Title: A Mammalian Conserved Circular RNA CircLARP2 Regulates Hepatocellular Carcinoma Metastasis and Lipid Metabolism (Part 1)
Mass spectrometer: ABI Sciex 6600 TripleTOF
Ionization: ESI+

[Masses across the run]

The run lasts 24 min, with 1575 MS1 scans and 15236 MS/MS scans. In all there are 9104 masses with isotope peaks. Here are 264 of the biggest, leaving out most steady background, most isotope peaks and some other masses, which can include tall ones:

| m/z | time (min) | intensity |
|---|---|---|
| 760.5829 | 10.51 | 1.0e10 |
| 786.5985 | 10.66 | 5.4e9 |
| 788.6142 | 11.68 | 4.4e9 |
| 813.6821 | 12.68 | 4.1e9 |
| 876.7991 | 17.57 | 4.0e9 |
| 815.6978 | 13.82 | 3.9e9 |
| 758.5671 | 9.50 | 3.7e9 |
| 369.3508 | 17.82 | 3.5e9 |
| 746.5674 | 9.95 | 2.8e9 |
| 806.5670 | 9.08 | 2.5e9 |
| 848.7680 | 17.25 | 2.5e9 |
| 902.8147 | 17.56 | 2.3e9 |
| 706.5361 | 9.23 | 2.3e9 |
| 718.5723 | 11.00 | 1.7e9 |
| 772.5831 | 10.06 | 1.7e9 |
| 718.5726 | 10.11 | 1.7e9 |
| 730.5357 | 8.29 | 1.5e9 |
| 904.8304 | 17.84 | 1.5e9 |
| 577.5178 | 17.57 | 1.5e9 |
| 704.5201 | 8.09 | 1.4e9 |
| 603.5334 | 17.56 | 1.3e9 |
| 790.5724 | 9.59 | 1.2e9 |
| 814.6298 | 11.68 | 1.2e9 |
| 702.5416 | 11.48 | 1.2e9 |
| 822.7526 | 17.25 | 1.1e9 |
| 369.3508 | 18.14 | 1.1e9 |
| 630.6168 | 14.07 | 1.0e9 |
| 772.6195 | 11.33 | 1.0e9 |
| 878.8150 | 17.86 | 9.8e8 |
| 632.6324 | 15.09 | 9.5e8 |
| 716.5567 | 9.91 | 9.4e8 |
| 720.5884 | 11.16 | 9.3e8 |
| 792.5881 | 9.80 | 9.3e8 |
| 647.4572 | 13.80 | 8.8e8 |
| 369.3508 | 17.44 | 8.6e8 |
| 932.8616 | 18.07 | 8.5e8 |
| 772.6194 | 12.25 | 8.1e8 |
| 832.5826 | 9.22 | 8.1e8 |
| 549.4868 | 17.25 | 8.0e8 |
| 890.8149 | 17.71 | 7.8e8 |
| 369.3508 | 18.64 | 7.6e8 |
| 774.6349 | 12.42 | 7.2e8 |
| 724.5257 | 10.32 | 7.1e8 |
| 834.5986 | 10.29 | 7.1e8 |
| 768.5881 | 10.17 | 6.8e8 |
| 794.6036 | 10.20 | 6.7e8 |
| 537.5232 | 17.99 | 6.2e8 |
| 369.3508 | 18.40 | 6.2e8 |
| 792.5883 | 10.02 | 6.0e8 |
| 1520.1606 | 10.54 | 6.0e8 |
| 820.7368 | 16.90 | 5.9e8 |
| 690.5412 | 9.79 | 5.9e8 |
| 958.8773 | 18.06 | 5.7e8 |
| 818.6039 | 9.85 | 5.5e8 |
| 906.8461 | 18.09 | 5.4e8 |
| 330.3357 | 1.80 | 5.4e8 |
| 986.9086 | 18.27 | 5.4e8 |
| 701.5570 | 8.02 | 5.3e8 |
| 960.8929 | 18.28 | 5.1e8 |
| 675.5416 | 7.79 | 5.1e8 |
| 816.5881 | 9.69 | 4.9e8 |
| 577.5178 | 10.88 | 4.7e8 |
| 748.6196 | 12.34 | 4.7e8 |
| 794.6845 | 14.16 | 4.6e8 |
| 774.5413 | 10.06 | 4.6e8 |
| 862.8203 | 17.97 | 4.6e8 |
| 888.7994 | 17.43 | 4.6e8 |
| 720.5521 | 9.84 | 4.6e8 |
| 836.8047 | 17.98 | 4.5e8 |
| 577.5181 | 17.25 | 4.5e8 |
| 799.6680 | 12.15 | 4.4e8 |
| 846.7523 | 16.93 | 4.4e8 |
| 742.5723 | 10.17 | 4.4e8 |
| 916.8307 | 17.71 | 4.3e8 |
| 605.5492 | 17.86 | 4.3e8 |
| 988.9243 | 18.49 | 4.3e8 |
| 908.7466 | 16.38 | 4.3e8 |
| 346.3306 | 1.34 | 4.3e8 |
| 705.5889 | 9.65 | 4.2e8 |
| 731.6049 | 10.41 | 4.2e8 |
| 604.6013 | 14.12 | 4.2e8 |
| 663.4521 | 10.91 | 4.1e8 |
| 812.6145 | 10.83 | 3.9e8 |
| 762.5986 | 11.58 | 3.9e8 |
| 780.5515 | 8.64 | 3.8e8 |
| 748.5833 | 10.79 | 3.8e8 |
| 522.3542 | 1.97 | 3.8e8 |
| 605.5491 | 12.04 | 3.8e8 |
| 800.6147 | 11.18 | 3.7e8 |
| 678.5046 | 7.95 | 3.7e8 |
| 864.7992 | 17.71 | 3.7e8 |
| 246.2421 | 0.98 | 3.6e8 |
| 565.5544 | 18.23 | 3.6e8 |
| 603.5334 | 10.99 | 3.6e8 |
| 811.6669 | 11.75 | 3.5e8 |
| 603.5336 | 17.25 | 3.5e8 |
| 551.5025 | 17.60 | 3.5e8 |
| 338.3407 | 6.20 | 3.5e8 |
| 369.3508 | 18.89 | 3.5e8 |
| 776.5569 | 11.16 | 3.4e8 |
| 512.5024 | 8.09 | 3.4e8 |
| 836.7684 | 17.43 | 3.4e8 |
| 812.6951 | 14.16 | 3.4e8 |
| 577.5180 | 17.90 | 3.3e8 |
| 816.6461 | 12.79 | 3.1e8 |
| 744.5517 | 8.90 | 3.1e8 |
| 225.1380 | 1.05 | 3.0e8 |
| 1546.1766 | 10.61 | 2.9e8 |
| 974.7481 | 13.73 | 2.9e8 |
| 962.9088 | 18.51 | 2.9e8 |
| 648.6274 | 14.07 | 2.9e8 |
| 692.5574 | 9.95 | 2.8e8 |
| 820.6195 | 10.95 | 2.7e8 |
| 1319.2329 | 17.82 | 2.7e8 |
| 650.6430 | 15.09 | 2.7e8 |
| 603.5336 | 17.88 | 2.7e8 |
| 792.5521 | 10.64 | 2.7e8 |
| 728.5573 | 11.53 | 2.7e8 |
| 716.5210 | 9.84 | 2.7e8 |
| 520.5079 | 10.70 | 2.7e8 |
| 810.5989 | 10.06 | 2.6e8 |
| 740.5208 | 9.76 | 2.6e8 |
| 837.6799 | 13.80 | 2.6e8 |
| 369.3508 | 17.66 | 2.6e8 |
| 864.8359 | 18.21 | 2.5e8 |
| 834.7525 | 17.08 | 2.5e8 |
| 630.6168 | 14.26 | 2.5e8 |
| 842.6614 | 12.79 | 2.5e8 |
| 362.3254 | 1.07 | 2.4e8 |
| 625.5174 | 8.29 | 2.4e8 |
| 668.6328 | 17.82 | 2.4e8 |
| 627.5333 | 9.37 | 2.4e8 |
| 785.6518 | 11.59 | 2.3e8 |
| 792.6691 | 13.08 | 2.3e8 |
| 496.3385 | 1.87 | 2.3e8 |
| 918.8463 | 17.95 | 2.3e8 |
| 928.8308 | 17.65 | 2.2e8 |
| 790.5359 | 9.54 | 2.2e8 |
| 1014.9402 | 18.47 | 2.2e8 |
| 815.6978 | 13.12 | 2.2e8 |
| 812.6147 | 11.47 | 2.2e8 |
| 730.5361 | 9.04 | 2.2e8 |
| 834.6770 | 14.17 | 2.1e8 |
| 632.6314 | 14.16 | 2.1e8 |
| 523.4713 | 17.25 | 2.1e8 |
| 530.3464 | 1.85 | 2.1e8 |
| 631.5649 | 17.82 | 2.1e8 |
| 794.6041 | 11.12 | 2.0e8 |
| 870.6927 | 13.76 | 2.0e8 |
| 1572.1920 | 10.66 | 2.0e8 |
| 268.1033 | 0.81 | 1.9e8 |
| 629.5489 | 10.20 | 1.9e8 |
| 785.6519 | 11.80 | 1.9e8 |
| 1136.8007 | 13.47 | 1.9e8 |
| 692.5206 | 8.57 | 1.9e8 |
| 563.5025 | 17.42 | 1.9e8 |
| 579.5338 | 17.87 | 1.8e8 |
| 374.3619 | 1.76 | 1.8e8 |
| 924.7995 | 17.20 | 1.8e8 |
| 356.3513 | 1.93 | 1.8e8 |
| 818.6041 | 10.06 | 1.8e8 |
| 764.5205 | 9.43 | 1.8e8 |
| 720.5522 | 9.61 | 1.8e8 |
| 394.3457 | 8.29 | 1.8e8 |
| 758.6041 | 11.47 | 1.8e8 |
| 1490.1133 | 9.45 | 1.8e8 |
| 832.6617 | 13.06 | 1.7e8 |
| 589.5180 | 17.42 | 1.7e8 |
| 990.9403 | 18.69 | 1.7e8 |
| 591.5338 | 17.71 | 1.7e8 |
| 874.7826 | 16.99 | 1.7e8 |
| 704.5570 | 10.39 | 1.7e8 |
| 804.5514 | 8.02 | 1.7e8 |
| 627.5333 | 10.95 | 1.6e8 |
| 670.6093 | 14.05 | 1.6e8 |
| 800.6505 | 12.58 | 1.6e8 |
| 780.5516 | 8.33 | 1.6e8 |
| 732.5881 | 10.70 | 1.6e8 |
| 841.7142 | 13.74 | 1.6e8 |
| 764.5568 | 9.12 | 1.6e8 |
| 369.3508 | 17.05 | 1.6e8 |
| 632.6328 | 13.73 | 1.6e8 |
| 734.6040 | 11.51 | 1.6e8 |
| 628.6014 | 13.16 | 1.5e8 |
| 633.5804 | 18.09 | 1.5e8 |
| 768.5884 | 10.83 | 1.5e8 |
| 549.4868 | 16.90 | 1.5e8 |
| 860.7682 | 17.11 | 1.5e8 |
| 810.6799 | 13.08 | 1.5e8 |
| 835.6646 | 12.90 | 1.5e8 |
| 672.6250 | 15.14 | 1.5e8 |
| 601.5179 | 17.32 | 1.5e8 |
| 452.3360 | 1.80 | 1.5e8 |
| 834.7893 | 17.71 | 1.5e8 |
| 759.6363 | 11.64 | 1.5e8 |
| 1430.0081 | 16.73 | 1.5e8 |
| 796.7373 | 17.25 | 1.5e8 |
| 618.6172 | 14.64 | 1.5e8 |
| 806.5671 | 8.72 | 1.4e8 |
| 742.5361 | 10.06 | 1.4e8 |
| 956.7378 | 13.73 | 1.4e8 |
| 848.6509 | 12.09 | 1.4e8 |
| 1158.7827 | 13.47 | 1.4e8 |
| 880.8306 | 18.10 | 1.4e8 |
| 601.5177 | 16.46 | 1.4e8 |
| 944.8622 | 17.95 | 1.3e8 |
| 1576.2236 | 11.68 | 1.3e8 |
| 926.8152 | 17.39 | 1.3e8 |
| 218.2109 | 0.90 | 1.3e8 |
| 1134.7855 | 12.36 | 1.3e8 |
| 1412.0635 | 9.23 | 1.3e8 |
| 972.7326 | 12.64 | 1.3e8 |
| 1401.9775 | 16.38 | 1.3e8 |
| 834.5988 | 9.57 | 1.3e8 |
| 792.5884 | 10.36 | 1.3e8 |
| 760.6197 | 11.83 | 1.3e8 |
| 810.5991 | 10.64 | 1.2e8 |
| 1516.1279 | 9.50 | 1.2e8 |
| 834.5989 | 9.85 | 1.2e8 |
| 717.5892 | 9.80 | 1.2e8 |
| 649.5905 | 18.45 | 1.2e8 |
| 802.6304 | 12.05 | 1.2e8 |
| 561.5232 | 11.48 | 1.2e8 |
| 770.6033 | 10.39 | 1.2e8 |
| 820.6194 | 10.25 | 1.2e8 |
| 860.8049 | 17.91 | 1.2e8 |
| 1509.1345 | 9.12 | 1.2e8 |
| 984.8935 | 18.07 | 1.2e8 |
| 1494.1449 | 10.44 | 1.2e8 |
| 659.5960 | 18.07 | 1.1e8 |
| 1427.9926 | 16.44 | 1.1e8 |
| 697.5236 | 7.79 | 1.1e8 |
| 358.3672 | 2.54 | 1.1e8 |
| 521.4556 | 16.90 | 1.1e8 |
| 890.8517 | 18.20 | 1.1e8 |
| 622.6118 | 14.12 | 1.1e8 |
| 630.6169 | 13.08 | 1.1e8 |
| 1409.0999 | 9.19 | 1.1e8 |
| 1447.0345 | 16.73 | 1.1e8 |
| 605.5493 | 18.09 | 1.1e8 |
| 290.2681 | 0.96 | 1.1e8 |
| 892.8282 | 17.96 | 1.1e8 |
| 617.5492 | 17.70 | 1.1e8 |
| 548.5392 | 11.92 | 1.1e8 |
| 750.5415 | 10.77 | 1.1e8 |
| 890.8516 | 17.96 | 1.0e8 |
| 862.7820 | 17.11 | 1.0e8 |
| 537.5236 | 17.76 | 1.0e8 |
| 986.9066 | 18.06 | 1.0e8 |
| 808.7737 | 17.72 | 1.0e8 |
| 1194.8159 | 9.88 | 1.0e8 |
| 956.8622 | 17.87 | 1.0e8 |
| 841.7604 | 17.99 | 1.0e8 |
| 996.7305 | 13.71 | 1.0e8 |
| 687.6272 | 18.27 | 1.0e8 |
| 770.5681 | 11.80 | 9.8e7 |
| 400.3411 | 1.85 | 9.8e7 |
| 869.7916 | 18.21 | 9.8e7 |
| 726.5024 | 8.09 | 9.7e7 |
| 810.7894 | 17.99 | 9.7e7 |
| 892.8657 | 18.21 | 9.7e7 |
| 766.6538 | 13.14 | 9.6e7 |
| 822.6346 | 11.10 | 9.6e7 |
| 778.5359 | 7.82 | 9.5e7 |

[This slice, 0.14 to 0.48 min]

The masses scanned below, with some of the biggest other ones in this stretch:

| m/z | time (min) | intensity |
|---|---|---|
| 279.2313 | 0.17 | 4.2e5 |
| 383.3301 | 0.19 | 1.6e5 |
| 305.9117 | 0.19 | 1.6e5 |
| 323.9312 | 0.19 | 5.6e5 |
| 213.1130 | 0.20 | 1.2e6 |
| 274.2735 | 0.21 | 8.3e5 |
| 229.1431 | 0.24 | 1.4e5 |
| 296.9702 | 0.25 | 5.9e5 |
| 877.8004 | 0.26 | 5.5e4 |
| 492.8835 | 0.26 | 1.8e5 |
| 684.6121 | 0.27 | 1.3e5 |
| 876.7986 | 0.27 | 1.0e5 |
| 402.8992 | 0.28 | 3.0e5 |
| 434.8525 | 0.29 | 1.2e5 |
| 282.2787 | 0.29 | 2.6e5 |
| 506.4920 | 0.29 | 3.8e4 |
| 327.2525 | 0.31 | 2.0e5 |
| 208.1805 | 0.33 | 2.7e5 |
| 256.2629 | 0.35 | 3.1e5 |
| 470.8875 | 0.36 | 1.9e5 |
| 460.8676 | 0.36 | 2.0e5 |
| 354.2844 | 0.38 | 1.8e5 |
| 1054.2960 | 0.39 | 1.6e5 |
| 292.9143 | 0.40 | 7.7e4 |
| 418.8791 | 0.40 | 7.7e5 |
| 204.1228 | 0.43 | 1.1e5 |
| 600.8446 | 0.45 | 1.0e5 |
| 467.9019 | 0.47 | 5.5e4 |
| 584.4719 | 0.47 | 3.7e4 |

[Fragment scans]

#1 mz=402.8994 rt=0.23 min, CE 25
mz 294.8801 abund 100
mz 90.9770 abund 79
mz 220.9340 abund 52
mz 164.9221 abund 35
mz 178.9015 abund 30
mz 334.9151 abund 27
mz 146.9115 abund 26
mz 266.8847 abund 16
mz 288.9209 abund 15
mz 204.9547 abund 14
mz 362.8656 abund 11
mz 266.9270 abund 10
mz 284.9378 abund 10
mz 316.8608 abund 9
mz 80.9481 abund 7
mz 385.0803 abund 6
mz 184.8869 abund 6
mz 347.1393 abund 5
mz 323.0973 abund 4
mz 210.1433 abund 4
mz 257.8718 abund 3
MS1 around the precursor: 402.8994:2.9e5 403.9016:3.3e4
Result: Likely inorganic or metal-containing ion. Estimated probability 0.80.

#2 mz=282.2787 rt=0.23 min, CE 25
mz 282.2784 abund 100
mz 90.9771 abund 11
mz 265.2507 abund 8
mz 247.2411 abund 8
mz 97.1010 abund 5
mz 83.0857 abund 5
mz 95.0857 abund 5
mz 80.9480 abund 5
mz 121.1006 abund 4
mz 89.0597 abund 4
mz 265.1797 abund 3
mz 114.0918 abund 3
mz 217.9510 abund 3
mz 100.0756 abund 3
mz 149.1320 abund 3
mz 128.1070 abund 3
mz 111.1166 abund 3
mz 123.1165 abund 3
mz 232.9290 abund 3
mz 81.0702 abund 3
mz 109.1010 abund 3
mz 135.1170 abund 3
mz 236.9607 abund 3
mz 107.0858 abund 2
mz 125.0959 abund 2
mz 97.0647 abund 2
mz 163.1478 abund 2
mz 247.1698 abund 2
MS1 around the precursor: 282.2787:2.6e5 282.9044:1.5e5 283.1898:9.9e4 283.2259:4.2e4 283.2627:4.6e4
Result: Composition C18H36NO+; not identified further.

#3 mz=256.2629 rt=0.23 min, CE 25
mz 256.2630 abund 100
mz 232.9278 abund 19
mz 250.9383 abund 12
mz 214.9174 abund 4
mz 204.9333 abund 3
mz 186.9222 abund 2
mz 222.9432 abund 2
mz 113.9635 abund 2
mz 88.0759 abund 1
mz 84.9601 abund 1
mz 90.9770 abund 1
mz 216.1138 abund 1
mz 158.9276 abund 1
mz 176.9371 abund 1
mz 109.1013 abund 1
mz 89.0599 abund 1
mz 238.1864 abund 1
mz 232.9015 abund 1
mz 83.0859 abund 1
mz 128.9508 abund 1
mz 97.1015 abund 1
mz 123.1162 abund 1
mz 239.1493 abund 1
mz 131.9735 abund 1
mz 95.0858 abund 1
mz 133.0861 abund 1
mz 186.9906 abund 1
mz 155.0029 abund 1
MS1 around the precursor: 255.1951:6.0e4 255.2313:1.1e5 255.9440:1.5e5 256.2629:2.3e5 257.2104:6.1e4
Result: Composition C16H34NO+; not identified further. This ion alone may not settle the call.

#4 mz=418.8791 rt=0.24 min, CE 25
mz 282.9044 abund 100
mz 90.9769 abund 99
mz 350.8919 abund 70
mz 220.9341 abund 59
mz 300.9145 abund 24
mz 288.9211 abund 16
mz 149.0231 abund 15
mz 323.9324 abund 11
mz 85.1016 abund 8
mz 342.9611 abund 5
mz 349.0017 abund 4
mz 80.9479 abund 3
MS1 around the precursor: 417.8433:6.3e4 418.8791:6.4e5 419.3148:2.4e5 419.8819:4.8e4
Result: Likely inorganic or metal-containing ion. Estimated probability 0.80.

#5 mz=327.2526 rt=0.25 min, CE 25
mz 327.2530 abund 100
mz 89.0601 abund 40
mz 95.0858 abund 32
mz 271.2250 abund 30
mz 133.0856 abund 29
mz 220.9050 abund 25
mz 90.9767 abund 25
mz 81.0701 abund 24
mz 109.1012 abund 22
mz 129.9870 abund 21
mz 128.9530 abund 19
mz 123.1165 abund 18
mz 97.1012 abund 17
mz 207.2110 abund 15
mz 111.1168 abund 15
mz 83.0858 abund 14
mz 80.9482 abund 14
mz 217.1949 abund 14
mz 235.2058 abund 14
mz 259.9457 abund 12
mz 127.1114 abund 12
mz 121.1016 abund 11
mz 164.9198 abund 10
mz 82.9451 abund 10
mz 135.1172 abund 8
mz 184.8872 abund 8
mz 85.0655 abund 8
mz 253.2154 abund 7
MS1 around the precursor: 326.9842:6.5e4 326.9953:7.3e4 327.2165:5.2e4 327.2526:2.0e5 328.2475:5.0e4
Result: Tentative composition C19H35O4+. This scan alone may not settle the call. Estimated probability 0.82. The spectrum may be mixed.
Annotated peaks: 81.0701: C6H9+ | 83.0858: C6H11+ | 85.0655: C5H9O+ | 95.0858: C7H11+ | 97.1012: C7H13+ | 109.1012: C8H13+ | 111.1168: C8H15+ | 121.1016: C9H13+ | 123.1165: C9H15+ | 127.1114: C8H15O+ | 135.1172: C10H15+ loss of C9H20O4 | 207.2110: C15H27+ loss of C4H8O4 | 217.1949: C16H25+ | 235.2058: C16H27O+ loss of C3H8O3 | 327.2530: C19H35O4+ precursor

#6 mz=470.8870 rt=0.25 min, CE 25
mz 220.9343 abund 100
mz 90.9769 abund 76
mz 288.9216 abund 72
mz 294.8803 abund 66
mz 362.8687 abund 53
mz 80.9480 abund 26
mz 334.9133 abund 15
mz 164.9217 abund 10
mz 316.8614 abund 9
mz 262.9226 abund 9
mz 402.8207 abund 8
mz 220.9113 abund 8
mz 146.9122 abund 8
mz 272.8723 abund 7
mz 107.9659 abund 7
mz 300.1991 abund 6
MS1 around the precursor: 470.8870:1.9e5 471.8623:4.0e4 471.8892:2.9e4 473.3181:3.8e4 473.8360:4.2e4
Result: Likely inorganic or metal-containing ion. Estimated probability 0.80.

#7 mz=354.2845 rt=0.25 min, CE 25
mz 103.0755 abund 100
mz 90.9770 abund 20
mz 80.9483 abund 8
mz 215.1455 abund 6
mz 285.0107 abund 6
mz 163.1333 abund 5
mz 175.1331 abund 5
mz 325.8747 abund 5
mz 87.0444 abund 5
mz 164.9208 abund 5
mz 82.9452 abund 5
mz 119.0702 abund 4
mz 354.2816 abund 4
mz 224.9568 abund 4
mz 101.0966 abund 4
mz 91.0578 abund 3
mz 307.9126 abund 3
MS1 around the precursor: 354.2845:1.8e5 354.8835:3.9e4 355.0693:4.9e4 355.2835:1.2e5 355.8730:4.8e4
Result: Tentative composition C17H40NO6+. Estimated probability 0.67.
Annotated peaks: 87.0444: C4H7O2+ | 103.0755: C5H11O2+ | 119.0702: C5H11O3+ | 163.1333: C8H19O3+ loss of C9H21NO3 | 175.1331: C9H19O3+ | 354.2816: C17H40NO6+ precursor
Ranked candidates for C17H36O6 [M+NH4]+: CCCCOCCOCCOCOCCOCCOCCCC, p=33% | not listed, p=67%

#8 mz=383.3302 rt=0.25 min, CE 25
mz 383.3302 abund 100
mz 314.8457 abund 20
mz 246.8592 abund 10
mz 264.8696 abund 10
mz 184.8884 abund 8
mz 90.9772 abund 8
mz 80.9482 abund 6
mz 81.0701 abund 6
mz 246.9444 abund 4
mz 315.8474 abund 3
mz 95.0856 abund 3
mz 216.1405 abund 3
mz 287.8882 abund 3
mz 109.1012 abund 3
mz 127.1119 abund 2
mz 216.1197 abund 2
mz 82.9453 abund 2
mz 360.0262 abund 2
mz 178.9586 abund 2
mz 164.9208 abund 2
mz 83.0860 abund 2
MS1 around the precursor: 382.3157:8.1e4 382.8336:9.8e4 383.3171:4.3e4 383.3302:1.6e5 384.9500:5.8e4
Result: Tentative composition C27H43O+. The call may need more than this one scan.

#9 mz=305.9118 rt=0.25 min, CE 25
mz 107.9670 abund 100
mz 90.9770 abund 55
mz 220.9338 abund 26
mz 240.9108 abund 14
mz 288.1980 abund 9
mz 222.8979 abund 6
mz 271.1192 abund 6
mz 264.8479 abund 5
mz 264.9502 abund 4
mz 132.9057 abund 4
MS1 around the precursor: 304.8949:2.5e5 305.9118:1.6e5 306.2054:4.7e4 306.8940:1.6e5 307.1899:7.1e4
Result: Likely inorganic or metal-containing ion. Estimated probability 0.80.

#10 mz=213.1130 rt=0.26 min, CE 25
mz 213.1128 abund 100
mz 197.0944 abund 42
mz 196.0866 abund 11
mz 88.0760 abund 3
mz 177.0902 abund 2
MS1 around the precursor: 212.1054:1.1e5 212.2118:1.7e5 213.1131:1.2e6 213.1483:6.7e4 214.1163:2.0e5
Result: C12H13N4+; most likely C12H12N4 as [M+H]+. No structure assigned. Estimated probability 0.85.
Annotated peaks: 196.0866: C12H10N3+ loss of NH3 | 197.0944: C12H11N3+• | 213.1128: C12H13N4+ precursor
Ranked candidates for C12H12N4 [M+H]+: carbazole-3,6,9-triamine, Nc1ccc2c(c1)c1cc(N)ccc1n2N, p=12% | carbazole-2,7,9-triamine, Nc1ccc2c3ccc(N)cc3n(N)c2c1, p=10% | 5,10-dihydrophenazine-2,8-diamine, Nc1ccc2c(c1)Nc1cc(N)ccc1N2, p=5% | biphenylene-2,3,6,7-tetramine, Nc1cc2c(cc1N)-c1cc(N)c(N)cc1-2, p=5% | not listed, p=68%

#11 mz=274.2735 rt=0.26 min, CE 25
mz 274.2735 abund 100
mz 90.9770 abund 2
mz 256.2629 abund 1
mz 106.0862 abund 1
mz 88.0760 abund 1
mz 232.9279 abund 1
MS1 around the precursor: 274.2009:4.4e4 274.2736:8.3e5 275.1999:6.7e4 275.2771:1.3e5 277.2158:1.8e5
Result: Composition C16H36NO2+; not identified further. Estimated probability 1.00.
Annotated peaks: 88.0760: C4H10NO+ loss of C12H26O | 106.0862: C4H12NO2+ loss of C12H24 | 256.2629: C16H34NO+ loss of H2O | 274.2735: C16H36NO2+ precursor

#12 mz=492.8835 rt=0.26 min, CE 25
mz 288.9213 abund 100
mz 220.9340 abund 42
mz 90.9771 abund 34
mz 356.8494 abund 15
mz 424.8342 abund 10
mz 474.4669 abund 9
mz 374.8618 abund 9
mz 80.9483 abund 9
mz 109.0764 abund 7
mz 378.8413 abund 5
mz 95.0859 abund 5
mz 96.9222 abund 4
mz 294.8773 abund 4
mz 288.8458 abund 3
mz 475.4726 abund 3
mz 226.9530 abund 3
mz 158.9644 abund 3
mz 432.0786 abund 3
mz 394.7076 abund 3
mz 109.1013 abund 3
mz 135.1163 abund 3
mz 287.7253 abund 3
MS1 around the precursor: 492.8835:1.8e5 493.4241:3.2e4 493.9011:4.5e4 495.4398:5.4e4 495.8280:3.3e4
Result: Likely inorganic or metal-containing ion. Estimated probability 0.80.

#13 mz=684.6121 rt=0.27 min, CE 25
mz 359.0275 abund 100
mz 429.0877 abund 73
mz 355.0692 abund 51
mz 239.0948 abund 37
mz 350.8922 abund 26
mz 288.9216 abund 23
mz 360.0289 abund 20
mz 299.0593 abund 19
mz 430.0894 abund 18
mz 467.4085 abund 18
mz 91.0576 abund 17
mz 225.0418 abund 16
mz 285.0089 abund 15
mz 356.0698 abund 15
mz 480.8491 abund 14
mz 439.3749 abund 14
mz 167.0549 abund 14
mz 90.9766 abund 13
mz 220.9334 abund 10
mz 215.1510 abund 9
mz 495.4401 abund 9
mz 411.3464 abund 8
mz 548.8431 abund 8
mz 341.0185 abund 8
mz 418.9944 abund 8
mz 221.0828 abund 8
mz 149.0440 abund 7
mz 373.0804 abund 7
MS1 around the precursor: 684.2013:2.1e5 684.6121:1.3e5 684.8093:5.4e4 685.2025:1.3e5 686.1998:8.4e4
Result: Likely siloxane background ion. Estimated probability 0.95. The spectrum may be mixed.

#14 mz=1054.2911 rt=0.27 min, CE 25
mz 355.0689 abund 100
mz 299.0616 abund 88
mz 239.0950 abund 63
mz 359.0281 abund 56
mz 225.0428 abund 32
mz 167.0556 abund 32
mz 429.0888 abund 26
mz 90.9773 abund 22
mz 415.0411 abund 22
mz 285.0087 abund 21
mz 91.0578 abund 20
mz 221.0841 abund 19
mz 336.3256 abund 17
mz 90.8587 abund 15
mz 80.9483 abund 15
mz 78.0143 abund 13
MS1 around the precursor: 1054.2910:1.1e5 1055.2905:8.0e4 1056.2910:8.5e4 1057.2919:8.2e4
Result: Likely siloxane background ion. Estimated probability 0.95.

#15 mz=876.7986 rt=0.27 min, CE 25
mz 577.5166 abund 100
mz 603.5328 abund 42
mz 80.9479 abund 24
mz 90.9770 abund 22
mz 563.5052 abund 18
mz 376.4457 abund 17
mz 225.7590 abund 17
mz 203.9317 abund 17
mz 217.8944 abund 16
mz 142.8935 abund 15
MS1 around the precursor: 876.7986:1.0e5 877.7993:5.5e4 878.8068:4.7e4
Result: [M+NH4]+ of TG 52:2, C55H102O6 (rule-based lipid annotation). Only the total of carbons and double bonds is known.
Annotated peaks: 563.5052: C36H67O4+

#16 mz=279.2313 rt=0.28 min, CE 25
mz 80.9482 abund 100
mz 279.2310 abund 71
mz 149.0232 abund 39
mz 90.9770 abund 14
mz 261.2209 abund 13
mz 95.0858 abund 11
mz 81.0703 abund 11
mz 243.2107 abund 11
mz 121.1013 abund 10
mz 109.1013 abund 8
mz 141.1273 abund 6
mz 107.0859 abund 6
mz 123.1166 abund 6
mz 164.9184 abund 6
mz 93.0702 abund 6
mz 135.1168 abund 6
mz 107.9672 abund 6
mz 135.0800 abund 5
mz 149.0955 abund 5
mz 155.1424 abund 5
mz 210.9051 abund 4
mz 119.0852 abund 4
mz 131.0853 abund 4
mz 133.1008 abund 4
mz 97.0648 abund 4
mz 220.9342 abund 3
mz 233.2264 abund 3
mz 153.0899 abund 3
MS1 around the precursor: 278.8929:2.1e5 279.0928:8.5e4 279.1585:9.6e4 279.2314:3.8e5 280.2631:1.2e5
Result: Composition C18H31O2+; not identified further. The spectrum may be mixed.

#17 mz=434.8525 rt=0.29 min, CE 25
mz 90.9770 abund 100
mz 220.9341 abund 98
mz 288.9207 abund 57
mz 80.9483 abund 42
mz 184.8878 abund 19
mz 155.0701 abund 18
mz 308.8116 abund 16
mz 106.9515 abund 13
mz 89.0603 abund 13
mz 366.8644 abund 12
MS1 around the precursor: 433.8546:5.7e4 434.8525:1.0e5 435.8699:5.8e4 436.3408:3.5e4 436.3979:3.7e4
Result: Low-mass fragments fit 155.0701 C8H11O3+, 89.0603 C4H9O2+. Formula: undetermined. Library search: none.

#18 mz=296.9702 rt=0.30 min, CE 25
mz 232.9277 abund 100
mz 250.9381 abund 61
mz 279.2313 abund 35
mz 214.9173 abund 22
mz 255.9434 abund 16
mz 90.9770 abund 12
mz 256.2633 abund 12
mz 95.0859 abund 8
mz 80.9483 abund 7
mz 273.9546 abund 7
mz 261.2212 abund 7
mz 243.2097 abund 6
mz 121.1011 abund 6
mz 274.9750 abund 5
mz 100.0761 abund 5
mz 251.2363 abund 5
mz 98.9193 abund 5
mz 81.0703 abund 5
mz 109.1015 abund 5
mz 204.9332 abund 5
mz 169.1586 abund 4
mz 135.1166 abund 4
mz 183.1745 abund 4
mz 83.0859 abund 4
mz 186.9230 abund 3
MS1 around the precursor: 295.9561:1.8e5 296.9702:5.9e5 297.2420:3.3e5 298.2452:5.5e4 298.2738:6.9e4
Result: Low-mass fragments fit 95.0859 C7H11+. Formula: undetermined. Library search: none.

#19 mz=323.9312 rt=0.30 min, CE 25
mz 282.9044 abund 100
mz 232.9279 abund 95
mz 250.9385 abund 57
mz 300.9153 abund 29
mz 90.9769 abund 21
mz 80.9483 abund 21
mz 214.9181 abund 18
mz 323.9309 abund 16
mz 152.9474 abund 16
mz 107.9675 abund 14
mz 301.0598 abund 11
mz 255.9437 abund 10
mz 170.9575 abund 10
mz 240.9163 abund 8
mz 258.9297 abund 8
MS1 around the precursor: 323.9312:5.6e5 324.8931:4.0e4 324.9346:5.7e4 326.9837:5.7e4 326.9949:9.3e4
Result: Likely inorganic or metal-containing ion. Estimated probability 0.80.

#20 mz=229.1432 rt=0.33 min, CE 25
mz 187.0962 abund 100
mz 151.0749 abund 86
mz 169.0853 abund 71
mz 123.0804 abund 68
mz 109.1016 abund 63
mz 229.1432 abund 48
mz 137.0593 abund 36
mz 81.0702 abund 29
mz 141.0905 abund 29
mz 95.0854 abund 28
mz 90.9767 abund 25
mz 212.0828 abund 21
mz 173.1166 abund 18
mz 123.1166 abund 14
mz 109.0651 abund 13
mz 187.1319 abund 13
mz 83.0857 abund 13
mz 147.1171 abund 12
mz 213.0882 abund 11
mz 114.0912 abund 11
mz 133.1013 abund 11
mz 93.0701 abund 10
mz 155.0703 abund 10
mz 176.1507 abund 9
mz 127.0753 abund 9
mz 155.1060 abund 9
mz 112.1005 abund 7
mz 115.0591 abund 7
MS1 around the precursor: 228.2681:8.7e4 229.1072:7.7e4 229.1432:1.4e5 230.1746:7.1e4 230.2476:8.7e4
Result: C12H21O4+; most likely C12H20O4 as [M+H]+. No structure assigned. Estimated probability 0.91.
Annotated peaks: 81.0702: C6H9+ loss of C6H12O4 | 83.0857: C6H11+ loss of C6H10O4 | 93.0701: C7H9+ loss of C5H12O4 | 95.0854: C7H11+ loss of C5H10O4 | 109.0651: C7H9O+ loss of C5H12O3 | 109.1016: C8H13+ loss of C4H8O4 | 123.0804: C8H11O+ loss of C4H10O3 | 123.1166: C9H15+ loss of C3H6O4 | 127.0753: C7H11O2+ loss of C5H10O2 | 133.1013: C10H13+ | 141.0905: C8H13O2+ loss of C4H8O2 | 147.1171: C11H15+ | 151.0749: C9H11O2+ | 155.0703: C8H11O3+ loss of C4H10O | 155.1060: C9H15O2+ loss of C3H6O2 | 169.0853: C9H13O3+ loss of C3H8O | 173.1166: C9H17O3+ loss of C3H4O | 187.0962: C9H15O4+ loss of C3H6 | 229.1432: C12H21O4+ precursor

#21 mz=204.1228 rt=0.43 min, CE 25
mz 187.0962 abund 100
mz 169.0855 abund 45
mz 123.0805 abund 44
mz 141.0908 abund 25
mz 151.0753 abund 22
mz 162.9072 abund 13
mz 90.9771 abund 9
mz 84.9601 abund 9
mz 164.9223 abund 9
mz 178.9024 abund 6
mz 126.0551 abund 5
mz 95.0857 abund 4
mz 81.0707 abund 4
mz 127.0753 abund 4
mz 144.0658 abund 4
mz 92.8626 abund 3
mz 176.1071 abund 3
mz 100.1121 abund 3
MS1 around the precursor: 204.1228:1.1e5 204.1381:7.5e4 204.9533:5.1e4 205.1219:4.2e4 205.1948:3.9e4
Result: Composition C9H18NO4+; not identified further. Estimated probability 1.00.
Annotated peaks: 81.0707: C6H9+ loss of C3H9NO4 | 95.0857: C7H11+ loss of C2H7NO4 | 123.0805: C8H11O+ | 127.0753: C7H11O2+ loss of C2H7NO2 | 141.0908: C8H13O2+ loss of CH5NO2 | 151.0753: C9H11O2+ loss of 2 H2O + NH3 | 169.0855: C9H13O3+ loss of H2O + NH3 | 187.0962: C9H15O4+ loss of NH3

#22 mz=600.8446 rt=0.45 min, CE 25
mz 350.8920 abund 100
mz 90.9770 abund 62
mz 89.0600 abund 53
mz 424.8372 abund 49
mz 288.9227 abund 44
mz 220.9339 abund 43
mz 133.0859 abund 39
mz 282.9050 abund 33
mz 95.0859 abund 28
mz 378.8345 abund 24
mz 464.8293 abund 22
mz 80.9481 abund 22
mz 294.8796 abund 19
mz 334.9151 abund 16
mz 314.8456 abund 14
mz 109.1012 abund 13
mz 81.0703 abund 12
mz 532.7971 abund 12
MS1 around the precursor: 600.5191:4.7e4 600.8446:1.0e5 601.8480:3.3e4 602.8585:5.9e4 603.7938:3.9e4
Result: Likely inorganic or metal-containing ion. Estimated probability 0.80.

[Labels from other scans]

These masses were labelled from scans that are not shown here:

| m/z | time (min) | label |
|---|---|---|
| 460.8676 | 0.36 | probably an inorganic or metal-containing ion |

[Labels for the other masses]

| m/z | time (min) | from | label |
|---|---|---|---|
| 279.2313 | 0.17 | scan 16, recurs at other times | probably C18H31O2+ (the spectrum may be mixed) (perhaps background, or a peak's tail) |
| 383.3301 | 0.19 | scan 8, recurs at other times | tentatively C27H43O+ (perhaps background, or a peak's tail) |
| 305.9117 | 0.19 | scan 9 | probably an inorganic or metal-containing ion |
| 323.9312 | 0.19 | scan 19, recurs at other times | probably an inorganic or metal-containing ion (perhaps background, or a peak's tail) |
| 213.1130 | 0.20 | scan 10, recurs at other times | probably C12H12N4 [M+H]+ (perhaps background, or a peak's tail) |
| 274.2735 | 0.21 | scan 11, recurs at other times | C16H36NO2+ (perhaps background, or a peak's tail) |
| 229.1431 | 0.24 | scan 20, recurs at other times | probably C12H20O4 [M+H]+ (perhaps background, or a peak's tail) |
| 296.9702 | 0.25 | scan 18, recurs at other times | unknown (perhaps background, or a peak's tail) |
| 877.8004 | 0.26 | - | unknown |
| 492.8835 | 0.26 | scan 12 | probably an inorganic or metal-containing ion |
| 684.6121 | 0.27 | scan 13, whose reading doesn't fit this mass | unknown |
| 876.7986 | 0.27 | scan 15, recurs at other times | TG 52:2, C55H102O6 [M+NH4]+ (perhaps background, or a peak's tail) |
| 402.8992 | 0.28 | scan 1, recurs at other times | probably an inorganic or metal-containing ion (perhaps background, or a peak's tail) |
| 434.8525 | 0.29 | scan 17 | unknown |
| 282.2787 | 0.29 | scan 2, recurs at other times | probably C18H36NO+ (perhaps background, or a peak's tail) |
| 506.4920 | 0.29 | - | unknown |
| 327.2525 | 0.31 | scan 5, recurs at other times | tentatively C19H35O4+ (the spectrum may be mixed) (perhaps background, or a peak's tail) |
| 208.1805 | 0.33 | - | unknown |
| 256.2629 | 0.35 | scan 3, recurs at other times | probably C16H34NO+ (perhaps background, or a peak's tail) |
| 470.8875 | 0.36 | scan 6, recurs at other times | probably an inorganic or metal-containing ion (perhaps background, or a peak's tail) |
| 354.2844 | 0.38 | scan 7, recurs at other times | tentatively C17H40NO6+ (perhaps background, or a peak's tail) |
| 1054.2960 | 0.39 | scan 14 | probably a siloxane background ion |
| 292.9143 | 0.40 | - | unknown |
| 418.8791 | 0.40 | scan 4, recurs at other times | probably an inorganic or metal-containing ion (perhaps background, or a peak's tail) |
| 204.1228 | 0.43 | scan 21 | C9H18NO4+ |
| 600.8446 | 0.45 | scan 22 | probably an inorganic or metal-containing ion |
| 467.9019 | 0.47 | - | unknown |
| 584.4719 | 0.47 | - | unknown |